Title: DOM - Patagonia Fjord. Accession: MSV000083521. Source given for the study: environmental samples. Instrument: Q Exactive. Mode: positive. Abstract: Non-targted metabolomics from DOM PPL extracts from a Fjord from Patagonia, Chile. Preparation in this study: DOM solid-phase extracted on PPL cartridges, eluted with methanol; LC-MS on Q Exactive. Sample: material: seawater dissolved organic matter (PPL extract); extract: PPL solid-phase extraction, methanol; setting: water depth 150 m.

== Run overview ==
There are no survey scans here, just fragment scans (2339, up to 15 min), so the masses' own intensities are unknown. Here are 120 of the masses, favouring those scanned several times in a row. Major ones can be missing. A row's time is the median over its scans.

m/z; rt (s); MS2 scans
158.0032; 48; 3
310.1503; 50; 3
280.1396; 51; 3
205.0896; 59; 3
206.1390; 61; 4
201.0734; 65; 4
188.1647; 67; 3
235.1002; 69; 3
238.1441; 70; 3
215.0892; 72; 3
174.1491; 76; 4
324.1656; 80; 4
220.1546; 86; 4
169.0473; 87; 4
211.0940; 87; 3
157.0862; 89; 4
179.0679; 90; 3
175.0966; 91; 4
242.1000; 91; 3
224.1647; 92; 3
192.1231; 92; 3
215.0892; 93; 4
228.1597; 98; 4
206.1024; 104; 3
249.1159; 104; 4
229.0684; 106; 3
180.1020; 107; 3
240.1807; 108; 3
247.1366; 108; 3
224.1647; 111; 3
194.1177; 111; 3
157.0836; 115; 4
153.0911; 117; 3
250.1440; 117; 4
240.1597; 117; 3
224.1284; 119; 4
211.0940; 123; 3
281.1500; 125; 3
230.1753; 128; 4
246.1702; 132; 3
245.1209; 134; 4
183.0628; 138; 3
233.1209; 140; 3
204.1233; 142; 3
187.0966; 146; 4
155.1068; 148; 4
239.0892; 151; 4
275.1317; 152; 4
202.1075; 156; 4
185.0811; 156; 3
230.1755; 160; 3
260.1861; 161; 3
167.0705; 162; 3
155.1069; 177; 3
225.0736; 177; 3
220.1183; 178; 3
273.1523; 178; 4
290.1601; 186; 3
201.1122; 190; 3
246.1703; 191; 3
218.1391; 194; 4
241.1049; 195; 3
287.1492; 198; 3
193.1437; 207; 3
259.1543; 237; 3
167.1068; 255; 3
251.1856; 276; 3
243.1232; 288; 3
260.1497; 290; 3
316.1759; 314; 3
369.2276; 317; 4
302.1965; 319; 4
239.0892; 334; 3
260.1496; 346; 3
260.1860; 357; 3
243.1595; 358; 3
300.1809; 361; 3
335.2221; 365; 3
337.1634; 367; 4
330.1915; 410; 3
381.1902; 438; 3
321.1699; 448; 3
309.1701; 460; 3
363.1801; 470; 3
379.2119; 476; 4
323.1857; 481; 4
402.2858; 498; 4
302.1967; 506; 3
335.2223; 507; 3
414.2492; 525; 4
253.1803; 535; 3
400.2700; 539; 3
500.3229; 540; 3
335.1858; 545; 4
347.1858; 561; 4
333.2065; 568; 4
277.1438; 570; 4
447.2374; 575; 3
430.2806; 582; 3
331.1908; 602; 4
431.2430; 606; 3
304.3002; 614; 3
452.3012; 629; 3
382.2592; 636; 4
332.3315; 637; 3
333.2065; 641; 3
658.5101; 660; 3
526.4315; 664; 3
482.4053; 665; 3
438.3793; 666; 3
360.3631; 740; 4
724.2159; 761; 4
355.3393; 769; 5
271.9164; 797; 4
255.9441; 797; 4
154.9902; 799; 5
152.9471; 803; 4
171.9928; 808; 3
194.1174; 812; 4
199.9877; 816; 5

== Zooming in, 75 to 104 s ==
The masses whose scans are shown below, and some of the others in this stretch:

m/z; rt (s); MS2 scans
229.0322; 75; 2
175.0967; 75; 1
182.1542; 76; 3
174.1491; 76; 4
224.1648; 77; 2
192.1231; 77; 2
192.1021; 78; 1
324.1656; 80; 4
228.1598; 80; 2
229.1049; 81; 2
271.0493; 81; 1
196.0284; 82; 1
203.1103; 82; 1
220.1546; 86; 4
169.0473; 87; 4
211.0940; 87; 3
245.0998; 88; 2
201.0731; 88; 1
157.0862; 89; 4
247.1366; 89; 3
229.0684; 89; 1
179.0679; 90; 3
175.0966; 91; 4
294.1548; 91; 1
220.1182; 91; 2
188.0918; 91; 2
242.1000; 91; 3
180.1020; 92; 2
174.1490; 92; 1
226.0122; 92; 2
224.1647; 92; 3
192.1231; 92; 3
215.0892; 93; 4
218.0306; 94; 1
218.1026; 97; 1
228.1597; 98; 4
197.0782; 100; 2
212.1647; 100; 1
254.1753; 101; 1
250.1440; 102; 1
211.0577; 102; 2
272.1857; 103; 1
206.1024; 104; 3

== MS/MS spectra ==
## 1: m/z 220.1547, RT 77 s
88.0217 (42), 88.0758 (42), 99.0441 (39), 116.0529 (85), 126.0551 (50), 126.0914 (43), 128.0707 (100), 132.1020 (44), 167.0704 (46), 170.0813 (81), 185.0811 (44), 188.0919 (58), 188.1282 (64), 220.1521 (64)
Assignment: Likely formula C10H21NO4 ([M+H]+, ion C10H22NO4+). Confidence 0.74.
Peaks: m/z 88.0758 C4H10NO+ loss of C6H12O3; m/z 99.0441 C5H7O2+; m/z 126.0914 C7H12NO+; m/z 132.1020 C6H14NO2+ loss of C4H8O2; m/z 188.1282 C9H18NO3+ loss of CH4O; m/z 220.1521 precursor

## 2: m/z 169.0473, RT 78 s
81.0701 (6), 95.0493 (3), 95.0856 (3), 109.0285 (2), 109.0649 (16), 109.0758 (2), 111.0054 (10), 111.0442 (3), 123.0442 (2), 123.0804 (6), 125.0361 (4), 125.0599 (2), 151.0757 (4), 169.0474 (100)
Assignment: Best ion formula, uncertain: C6H10NaO4+.

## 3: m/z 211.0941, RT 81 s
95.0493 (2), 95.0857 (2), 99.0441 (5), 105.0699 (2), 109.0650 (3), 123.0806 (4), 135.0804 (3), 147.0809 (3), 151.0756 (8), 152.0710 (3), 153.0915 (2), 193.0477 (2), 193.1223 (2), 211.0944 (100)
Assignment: Best ion formula, uncertain: C9H16NaO4+. A better scan would help confirm this. Confidence 0.85.
Peaks: m/z 95.0493 C6H7O+; m/z 95.0857 C7H11+ loss of C2H5NaO4; m/z 99.0441 C5H7O2+ loss of C4H9NaO2; m/z 105.0699 C8H9+; m/z 109.0650 C7H9O+; m/z 151.0756 C9H11O2+; m/z 153.0915 C9H13O2+; m/z 211.0944 precursor

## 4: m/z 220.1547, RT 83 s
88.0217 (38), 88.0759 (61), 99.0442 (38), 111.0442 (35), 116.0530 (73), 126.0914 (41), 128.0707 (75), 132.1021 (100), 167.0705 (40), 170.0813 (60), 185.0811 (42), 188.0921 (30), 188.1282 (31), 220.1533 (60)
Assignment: Likely formula C10H21NO4 ([M+H]+, ion C10H22NO4+). Confidence 0.89.
Peaks: m/z 88.0759 C4H10NO+ loss of C6H12O3; m/z 99.0442 C5H7O2+; m/z 111.0442 C6H7O2+; m/z 126.0914 C7H12NO+; m/z 132.1021 C6H14NO2+ loss of C4H8O2; m/z 188.1282 C9H18NO3+ loss of CH4O; m/z 220.1533 precursor

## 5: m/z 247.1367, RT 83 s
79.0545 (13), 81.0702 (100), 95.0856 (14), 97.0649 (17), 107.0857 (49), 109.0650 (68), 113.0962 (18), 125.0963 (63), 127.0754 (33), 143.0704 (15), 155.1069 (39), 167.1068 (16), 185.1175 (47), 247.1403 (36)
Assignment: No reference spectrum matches. Tentative formulas, best first: C12H23O3S+, score 0.77. Assuming C12H23O3S+: peaks explained: 185.1175 C10H17O3+, 167.1068 C10H15O2+, 155.1069 C9H15O2+, 143.0704 C7H11O3+, 127.0754 C7H11O2+, 125.0963 C8H13O+, 113.0962 C7H13O+, 109.0650 C7H9O+, 107.0857 C8H11+, 97.0649 C6H9O+, 95.0856 C7H11+, 81.0702 C6H9+, 79.0545 C6H7+.

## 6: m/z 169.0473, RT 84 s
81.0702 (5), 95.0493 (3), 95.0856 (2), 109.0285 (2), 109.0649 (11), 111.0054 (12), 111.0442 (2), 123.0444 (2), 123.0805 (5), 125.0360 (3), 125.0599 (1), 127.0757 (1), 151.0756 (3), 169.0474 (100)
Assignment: Best ion formula, uncertain: C6H10NaO4+.

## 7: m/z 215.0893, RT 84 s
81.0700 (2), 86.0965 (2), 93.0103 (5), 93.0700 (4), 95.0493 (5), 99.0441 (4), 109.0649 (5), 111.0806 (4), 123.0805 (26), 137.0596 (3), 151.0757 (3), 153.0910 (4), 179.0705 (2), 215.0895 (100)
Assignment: Likely formula C8H16O5 ([M+Na]+, ion C8H16NaO5+). A better scan would help confirm this. Confidence 0.77.
Peaks: m/z 81.0700 C6H9+; m/z 93.0700 C7H9+; m/z 95.0493 C6H7O+; m/z 99.0441 C5H7O2+; m/z 109.0649 C7H9O+; m/z 111.0806 C7H11O+; m/z 137.0596 C8H9O2+; m/z 215.0895 precursor

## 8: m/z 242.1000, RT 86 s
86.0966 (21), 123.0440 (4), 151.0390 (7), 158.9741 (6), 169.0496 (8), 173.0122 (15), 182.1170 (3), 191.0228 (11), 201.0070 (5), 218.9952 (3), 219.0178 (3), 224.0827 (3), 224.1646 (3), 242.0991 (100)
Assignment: The ion is C9H17NNaO5+. This ion alone may not settle the call.

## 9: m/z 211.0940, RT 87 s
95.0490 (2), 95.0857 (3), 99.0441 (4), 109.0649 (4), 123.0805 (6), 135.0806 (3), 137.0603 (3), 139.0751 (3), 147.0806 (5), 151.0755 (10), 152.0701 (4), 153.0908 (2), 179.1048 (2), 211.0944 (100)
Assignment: Best ion formula, uncertain: C9H16NaO4+. A better scan would help confirm this. Confidence 0.85.
Peaks: m/z 95.0490 C6H7O+; m/z 95.0857 C7H11+ loss of C2H5NaO4; m/z 99.0441 C5H7O2+ loss of C4H9NaO2; m/z 109.0649 C7H9O+; m/z 137.0603 C8H9O2+; m/z 139.0751 C8H11O2+; m/z 151.0755 C9H11O2+; m/z 153.0908 C9H13O2+; m/z 211.0944 precursor

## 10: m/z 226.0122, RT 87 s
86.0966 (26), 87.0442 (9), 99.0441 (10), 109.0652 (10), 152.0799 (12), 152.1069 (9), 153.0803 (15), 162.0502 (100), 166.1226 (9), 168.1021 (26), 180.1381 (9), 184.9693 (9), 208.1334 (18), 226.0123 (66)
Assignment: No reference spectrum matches. No formula scored well. By mass alone: 87.0442 C4H7O2+.

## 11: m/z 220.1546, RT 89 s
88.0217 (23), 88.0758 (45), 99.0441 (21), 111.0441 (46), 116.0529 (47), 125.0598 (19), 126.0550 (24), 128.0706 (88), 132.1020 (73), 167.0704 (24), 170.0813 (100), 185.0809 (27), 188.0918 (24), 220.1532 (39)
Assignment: Likely formula C10H21NO4 ([M+H]+, ion C10H22NO4+).

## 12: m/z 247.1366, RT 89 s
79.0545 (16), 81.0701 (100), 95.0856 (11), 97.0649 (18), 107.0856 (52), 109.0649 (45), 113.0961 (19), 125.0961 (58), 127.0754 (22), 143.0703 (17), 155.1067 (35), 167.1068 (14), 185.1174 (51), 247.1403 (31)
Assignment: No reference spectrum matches. Tentative formulas, best first: C12H23O3S+, score 0.85. If right, neutral C12H22O3S, [M+H]+. Assuming C12H23O3S+: fragments: 185.1174 C10H17O3+, 167.1068 C10H15O2+, 155.1067 C9H15O2+, 143.0703 C7H11O3+, 127.0754 C7H11O2+, 125.0961 C8H13O+, 113.0961 C7H13O+, 109.0649 C7H9O+, 107.0856 C8H11+, 97.0649 C6H9O+, 95.0856 C7H11+, 81.0701 C6H9+, 79.0545 C6H7+.

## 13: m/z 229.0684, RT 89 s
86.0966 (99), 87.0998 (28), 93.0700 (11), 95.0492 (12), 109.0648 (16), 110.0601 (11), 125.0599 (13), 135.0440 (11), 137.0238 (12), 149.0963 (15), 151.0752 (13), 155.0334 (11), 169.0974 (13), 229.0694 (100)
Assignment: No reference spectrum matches. No formula scored well. By mass alone: 110.0601 C6H8NO+.

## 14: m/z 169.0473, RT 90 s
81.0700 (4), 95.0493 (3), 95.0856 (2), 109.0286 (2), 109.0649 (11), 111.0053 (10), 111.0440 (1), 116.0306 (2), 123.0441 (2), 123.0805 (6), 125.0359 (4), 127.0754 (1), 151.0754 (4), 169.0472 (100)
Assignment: Best ion formula, uncertain: C6H10NaO4+.

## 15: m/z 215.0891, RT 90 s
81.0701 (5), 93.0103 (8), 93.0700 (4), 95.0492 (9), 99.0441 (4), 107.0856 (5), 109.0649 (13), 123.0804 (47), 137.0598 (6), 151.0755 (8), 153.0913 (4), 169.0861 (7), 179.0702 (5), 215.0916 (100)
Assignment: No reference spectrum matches. Tentative formulas, best first: C8H16NaO5+, score 0.27.

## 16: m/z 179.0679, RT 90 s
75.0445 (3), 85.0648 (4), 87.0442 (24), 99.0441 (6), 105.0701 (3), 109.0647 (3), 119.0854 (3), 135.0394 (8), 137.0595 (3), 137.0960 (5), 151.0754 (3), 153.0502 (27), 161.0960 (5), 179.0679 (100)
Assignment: The ion is C8H12NaO3+. This ion alone may not settle the call.

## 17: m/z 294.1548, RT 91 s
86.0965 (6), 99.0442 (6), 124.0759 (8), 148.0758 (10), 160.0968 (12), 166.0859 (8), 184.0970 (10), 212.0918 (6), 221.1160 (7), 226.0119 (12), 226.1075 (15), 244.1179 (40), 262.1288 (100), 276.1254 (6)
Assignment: Likely formula C12H23NO7 ([M+H]+, ion C12H24NO7+). Confidence 0.94.
Peaks: m/z 86.0965 C5H12N+; m/z 99.0442 C5H7O2+ loss of C7H17NO5; m/z 124.0759 C7H10NO+; m/z 148.0758 C9H10NO+; m/z 160.0968 C7H14NO3+ loss of C5H10O4; m/z 166.0859 C9H12NO2+; m/z 184.0970 C9H14NO3+; m/z 212.0918 C10H14NO4+; m/z 226.1075 C11H16NO4+; m/z 244.1179 C11H18NO5+; m/z 262.1288 C11H20NO6+ loss of CH4O

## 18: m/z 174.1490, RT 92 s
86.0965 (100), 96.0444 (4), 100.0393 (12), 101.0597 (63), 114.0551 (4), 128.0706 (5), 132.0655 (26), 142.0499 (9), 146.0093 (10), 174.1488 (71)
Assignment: Likely formula C9H19NO2 ([M+H]+, ion C9H20NO2+). Confidence 0.85.
Peaks: m/z 86.0965 C5H12N+ loss of C4H8O2; m/z 101.0597 C5H9O2+ loss of C4H11N; m/z 174.1488 precursor

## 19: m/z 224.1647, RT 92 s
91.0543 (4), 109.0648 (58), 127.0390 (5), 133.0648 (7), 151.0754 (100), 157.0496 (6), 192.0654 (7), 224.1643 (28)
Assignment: The ion is C13H22NO2+. Confidence 1.00.
Peaks: m/z 91.0543 C7H7+ loss of C6H15NO2; m/z 109.0648 C7H9O+ loss of C6H13NO; m/z 151.0754 C9H11O2+ loss of C4H11N; m/z 224.1643 precursor

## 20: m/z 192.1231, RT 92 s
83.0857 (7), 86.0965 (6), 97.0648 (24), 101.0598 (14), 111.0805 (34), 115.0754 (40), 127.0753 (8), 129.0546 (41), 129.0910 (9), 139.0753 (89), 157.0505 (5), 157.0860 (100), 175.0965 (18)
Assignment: The ion is C8H18NO4+. Confidence 1.00.
Peaks: m/z 83.0857 C6H11+ loss of C2H7NO4; m/z 97.0648 C6H9O+; m/z 101.0598 C5H9O2+ loss of C3H9NO2; m/z 111.0805 C7H11O+; m/z 115.0754 C6H11O2+ loss of C2H7NO2; m/z 127.0753 C7H11O2+; m/z 129.0546 C6H9O3+; m/z 129.0910 C7H13O2+ loss of CH5NO2; m/z 139.0753 C8H11O2+ loss of 2 H2O + NH3; m/z 157.0860 C8H13O3+ loss of H2O + NH3; m/z 175.0965 C8H15O4+ loss of NH3

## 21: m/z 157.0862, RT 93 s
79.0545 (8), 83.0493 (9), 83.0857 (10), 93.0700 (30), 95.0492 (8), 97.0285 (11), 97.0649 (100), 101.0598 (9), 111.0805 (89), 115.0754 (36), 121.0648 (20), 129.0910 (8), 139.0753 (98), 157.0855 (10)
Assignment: The ion is C8H13O3+. Confidence 1.00.
Peaks: m/z 79.0545 C6H7+ loss of C2H6O3; m/z 83.0493 C5H7O+ loss of C3H6O2; m/z 83.0857 C6H11+ loss of C2H2O3; m/z 93.0700 C7H9+ loss of CH2O2 + H2O; m/z 95.0492 C6H7O+ loss of C2H6O2; m/z 97.0285 C5H5O2+ loss of C3H8O; m/z 97.0649 C6H9O+ loss of C2H4O2; m/z 101.0598 C5H9O2+ loss of C3H4O; m/z 111.0805 C7H11O+ loss of CH2O2; m/z 115.0754 C6H11O2+ loss of C2H2O; m/z 129.0910 C7H13O2+ loss of CO; m/z 139.0753 C8H11O2+ loss of H2O; m/z 157.0855 precursor

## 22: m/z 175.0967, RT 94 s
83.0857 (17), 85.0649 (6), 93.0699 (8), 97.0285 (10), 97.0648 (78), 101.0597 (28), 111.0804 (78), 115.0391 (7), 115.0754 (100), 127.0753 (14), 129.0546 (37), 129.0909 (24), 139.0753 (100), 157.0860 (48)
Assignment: The ion is C8H15O4+. Confidence 1.00.
Peaks: m/z 83.0857 C6H11+ loss of C2H4O4; m/z 85.0649 C5H9O+ loss of C3H6O3; m/z 93.0699 C7H9+; m/z 97.0285 C5H5O2+; m/z 97.0648 C6H9O+ loss of C2H6O3; m/z 101.0597 C5H9O2+ loss of C3H6O2; m/z 111.0804 C7H11O+ loss of CH2O2 + H2O; m/z 115.0391 C5H7O3+ loss of C3H8O; m/z 115.0754 C6H11O2+ loss of C2H4O2; m/z 127.0753 C7H11O2+ loss of CH4O2; m/z 129.0546 C6H9O3+ loss of C2H6O; m/z 129.0909 C7H13O2+ loss of CH2O2; m/z 139.0753 C8H11O2+ loss of 2 H2O; m/z 157.0860 C8H13O3+ loss of H2O

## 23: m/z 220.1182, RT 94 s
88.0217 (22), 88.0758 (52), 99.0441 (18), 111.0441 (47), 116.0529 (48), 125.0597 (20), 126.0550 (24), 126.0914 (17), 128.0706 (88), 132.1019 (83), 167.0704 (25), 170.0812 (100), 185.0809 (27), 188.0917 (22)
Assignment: Likely formula C9H17NO5 ([M+H]+, ion C9H18NO5+). Confidence 0.95.
Peaks: m/z 88.0758 C4H10NO+ loss of C5H8O4; m/z 99.0441 C5H7O2+ loss of C4H11NO3; m/z 111.0441 C6H7O2+; m/z 126.0550 C6H8NO2+; m/z 126.0914 C7H12NO+ loss of C2H6O4; m/z 128.0706 C6H10NO2+ loss of C3H8O3; m/z 132.1019 C6H14NO2+ loss of C3H4O3; m/z 167.0704 C9H11O3+ loss of 2 H2O + NH3; m/z 170.0812 C8H12NO3+; m/z 185.0809 C9H13O4+ loss of H2O + NH3; m/z 188.0917 C8H14NO4+ loss of CH4O

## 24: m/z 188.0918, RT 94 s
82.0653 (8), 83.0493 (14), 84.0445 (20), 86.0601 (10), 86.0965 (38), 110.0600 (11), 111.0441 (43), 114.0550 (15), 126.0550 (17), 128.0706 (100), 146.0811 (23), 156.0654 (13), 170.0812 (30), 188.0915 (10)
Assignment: The ion is C8H14NO4+. Possibly formed in the source. Confidence 1.00.
Peaks: m/z 82.0653 C5H8N+ loss of C3H6O4; m/z 83.0493 C5H7O+ loss of C3H7NO3; m/z 84.0445 C4H6NO+ loss of C4H8O3; m/z 86.0601 C4H8NO+ loss of C4H6O3; m/z 86.0965 C5H12N+ loss of C3H2O4; m/z 110.0600 C6H8NO+ loss of C2H6O3; m/z 111.0441 C6H7O2+ loss of C2H7NO2; m/z 114.0550 C5H8NO2+ loss of C3H6O2; m/z 126.0550 C6H8NO2+ loss of C2H6O2; m/z 128.0706 C6H10NO2+ loss of C2H4O2; m/z 146.0811 C6H12NO3+ loss of C2H2O; m/z 156.0654 C7H10NO3+ loss of CH4O; m/z 170.0812 C8H12NO3+ loss of H2O; m/z 188.0915 precursor

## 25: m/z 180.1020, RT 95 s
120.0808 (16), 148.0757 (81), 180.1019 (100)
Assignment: Likely formula C10H13NO2 ([M+H]+, ion C10H14NO2+). Confidence 0.99.
Peaks: m/z 120.0808 C8H10N+ loss of C2H4O2; m/z 148.0757 C9H10NO+ loss of CH4O; m/z 180.1019 precursor
Structure candidates for C10H13NO2 [M+H]+, most likely first: Methyl 2-(dimethylamino)benzoate, COC(=O)c1ccccc1N(C)C 0.20; none of these 0.80

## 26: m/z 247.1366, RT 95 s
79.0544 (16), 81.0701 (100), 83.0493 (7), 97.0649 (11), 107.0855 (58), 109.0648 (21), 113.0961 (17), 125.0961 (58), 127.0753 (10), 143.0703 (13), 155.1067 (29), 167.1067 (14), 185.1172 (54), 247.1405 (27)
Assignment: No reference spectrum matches. Tentative formulas, best first: C12H23O3S+, score 0.85. If right, neutral C12H22O3S, [M+H]+. Assuming C12H23O3S+: fragments: 185.1172 C10H17O3+, 167.1067 C10H15O2+, 155.1067 C9H15O2+, 143.0703 C7H11O3+, 127.0753 C7H11O2+, 125.0961 C8H13O+, 113.0961 C7H13O+, 109.0648 C7H9O+, 107.0855 C8H11+, 97.0649 C6H9O+, 83.0493 C5H7O+, 81.0701 C6H9+, 79.0544 C6H7+.

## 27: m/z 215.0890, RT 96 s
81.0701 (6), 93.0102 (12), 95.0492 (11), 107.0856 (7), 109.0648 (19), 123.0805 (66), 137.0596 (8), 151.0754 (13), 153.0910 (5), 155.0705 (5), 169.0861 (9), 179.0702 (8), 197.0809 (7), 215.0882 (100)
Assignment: Best ion formula, uncertain: C8H16NaO5+. This spectrum alone may not be enough to confirm it. Confidence 0.73.
Peaks: m/z 81.0701 C6H9+; m/z 95.0492 C6H7O+; m/z 107.0856 C8H11+; m/z 109.0648 C7H9O+; m/z 137.0596 C8H9O2+; m/z 155.0705 C8H11O3+; m/z 215.0882 precursor

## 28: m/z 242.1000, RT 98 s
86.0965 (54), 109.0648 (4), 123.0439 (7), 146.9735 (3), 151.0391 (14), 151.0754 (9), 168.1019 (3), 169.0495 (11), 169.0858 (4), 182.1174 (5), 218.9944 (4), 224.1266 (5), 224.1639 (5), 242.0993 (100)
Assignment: Appears at about the same time as scan 23, and the two masses fit one molecule, C9H17NO5, as [M+H]+ there and [M+Na]+ here. So this ion is probably C9H17NNaO5+.
Peaks: m/z 86.0965 C5H12N+ loss of C4H5NaO5; m/z 109.0648 C7H9O+; m/z 123.0439 C7H7O2+; m/z 151.0391 C8H7O3+; m/z 151.0754 C9H11O2+; m/z 168.1019 C9H14NO2+; m/z 169.0495 C8H9O4+; m/z 169.0858 C9H13O3+; m/z 242.0993 precursor

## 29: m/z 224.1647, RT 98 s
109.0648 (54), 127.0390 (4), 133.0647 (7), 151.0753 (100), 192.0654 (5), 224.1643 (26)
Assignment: The ion is C13H22NO2+. Confidence 1.00.
Peaks: m/z 109.0648 C7H9O+ loss of C6H13NO; m/z 151.0753 C9H11O2+ loss of C4H11N; m/z 224.1643 precursor

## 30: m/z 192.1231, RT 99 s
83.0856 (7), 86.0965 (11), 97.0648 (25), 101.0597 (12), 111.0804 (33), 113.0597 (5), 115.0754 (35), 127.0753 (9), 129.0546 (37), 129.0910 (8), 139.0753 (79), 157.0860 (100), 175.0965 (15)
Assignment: The ion is C8H18NO4+. Confidence 1.00.
Peaks: m/z 83.0856 C6H11+ loss of C2H7NO4; m/z 97.0648 C6H9O+; m/z 101.0597 C5H9O2+ loss of C3H9NO2; m/z 111.0804 C7H11O+; m/z 113.0597 C6H9O2+; m/z 115.0754 C6H11O2+ loss of C2H7NO2; m/z 127.0753 C7H11O2+; m/z 129.0546 C6H9O3+; m/z 129.0910 C7H13O2+ loss of CH5NO2; m/z 139.0753 C8H11O2+ loss of 2 H2O + NH3; m/z 157.0860 C8H13O3+ loss of H2O + NH3; m/z 175.0965 C8H15O4+ loss of NH3

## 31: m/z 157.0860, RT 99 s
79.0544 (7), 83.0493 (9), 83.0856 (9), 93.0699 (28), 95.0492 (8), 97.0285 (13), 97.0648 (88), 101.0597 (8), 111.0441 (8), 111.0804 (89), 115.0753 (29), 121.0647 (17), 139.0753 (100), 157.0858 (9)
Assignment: The ion is C8H13O3+. Confidence 1.00.
Peaks: m/z 79.0544 C6H7+ loss of C2H6O3; m/z 83.0493 C5H7O+ loss of C3H6O2; m/z 83.0856 C6H11+ loss of C2H2O3; m/z 93.0699 C7H9+ loss of CH2O2 + H2O; m/z 95.0492 C6H7O+ loss of C2H6O2; m/z 97.0285 C5H5O2+ loss of C3H8O; m/z 97.0648 C6H9O+ loss of C2H4O2; m/z 101.0597 C5H9O2+ loss of C3H4O; m/z 111.0441 C6H7O2+ loss of C2H6O; m/z 111.0804 C7H11O+ loss of CH2O2; m/z 115.0753 C6H11O2+ loss of C2H2O; m/z 139.0753 C8H11O2+ loss of H2O; m/z 157.0858 precursor

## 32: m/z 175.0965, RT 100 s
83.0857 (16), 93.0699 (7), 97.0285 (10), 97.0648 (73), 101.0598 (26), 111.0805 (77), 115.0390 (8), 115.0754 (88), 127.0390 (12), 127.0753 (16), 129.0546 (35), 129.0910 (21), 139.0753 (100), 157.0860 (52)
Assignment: Likely formula C8H14O4 ([M+H]+, ion C8H15O4+). Confidence 0.91.
Peaks: m/z 83.0857 C6H11+ loss of C2H4O4; m/z 93.0699 C7H9+; m/z 97.0285 C5H5O2+; m/z 97.0648 C6H9O+ loss of C2H6O3; m/z 101.0598 C5H9O2+ loss of C3H6O2; m/z 111.0805 C7H11O+ loss of CH2O2 + H2O; m/z 115.0390 C5H7O3+ loss of C3H8O; m/z 115.0754 C6H11O2+ loss of C2H4O2; m/z 127.0390 C6H7O3+; m/z 127.0753 C7H11O2+ loss of CH4O2; m/z 129.0546 C6H9O3+ loss of C2H6O; m/z 129.0910 C7H13O2+ loss of CH2O2; m/z 139.0753 C8H11O2+ loss of 2 H2O; m/z 157.0860 C8H13O3+ loss of H2O

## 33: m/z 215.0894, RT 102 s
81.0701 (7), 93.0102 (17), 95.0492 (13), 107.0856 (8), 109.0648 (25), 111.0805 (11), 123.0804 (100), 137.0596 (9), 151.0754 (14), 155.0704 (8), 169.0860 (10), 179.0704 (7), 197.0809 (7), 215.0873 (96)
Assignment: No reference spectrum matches. Tentative formulas, best first: C8H16NaO5+, score 0.25. By mass alone: 137.0596 C8H9O2+.

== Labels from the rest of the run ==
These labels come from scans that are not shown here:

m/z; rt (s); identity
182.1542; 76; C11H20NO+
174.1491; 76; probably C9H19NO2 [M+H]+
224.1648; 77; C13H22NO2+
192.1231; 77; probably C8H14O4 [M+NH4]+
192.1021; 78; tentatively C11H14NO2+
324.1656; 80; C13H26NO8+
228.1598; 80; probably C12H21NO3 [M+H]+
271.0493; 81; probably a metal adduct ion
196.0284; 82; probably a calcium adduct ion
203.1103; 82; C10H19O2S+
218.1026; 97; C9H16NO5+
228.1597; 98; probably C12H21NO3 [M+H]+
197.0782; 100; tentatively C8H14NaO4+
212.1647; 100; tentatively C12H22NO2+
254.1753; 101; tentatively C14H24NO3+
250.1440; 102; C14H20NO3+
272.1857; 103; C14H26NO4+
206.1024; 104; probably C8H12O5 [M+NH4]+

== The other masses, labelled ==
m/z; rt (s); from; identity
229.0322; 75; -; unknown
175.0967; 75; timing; probably [M+H]+ of the molecule that gives 192.1231 (C8H14O4)
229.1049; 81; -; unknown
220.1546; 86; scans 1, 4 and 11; probably C10H21NO4 [M+H]+
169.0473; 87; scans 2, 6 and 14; tentatively C6H10NaO4+
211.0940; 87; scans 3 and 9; tentatively C9H16NaO4+
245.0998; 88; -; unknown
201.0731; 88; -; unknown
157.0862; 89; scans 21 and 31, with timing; probably [M+H-H2O]+ of the molecule that gives 175.0966 (C8H14O4)
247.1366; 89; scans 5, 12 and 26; unknown
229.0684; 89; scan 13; unknown
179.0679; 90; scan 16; probably C8H12NaO3+
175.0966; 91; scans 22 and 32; probably C8H14O4 [M+H]+
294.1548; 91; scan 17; probably C12H23NO7 [M+H]+
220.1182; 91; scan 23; probably C9H17NO5 [M+H]+
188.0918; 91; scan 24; C8H14NO4+
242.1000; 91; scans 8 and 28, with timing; probably [M+Na]+ of the molecule that gives 220.1182 (C9H17NO5)
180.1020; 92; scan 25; probably C10H13NO2 [M+H]+
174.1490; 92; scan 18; probably C9H19NO2 [M+H]+
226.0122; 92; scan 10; unknown
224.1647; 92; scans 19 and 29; C13H22NO2+
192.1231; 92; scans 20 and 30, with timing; probably [M+NH4]+ of the molecule that gives 175.0966 (C8H14O4)
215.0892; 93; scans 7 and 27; probably C8H16O5 [M+Na]+
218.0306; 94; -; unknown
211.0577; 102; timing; probably [M+Na]+ of the molecule that gives 206.1024 (C8H12O5)

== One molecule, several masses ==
- At 77 s, 2 masses probably come from one molecule, C8H14O4: 192.1231 [M+NH4]+ and 175.0967 [M+H]+.
- At 91 s, 3 masses probably come from one molecule, C8H14O4: 175.0966 [M+H]+, 192.1231 [M+NH4]+ and 157.0862 [M+H-H2O]+.
- At 91 s, 2 masses probably come from one molecule, C9H17NO5: 220.1182 [M+H]+ and 242.1000 [M+Na]+.
- At 104 s, 2 masses probably come from one molecule, C8H12O5: 206.1024 [M+NH4]+ and 211.0577 [M+Na]+.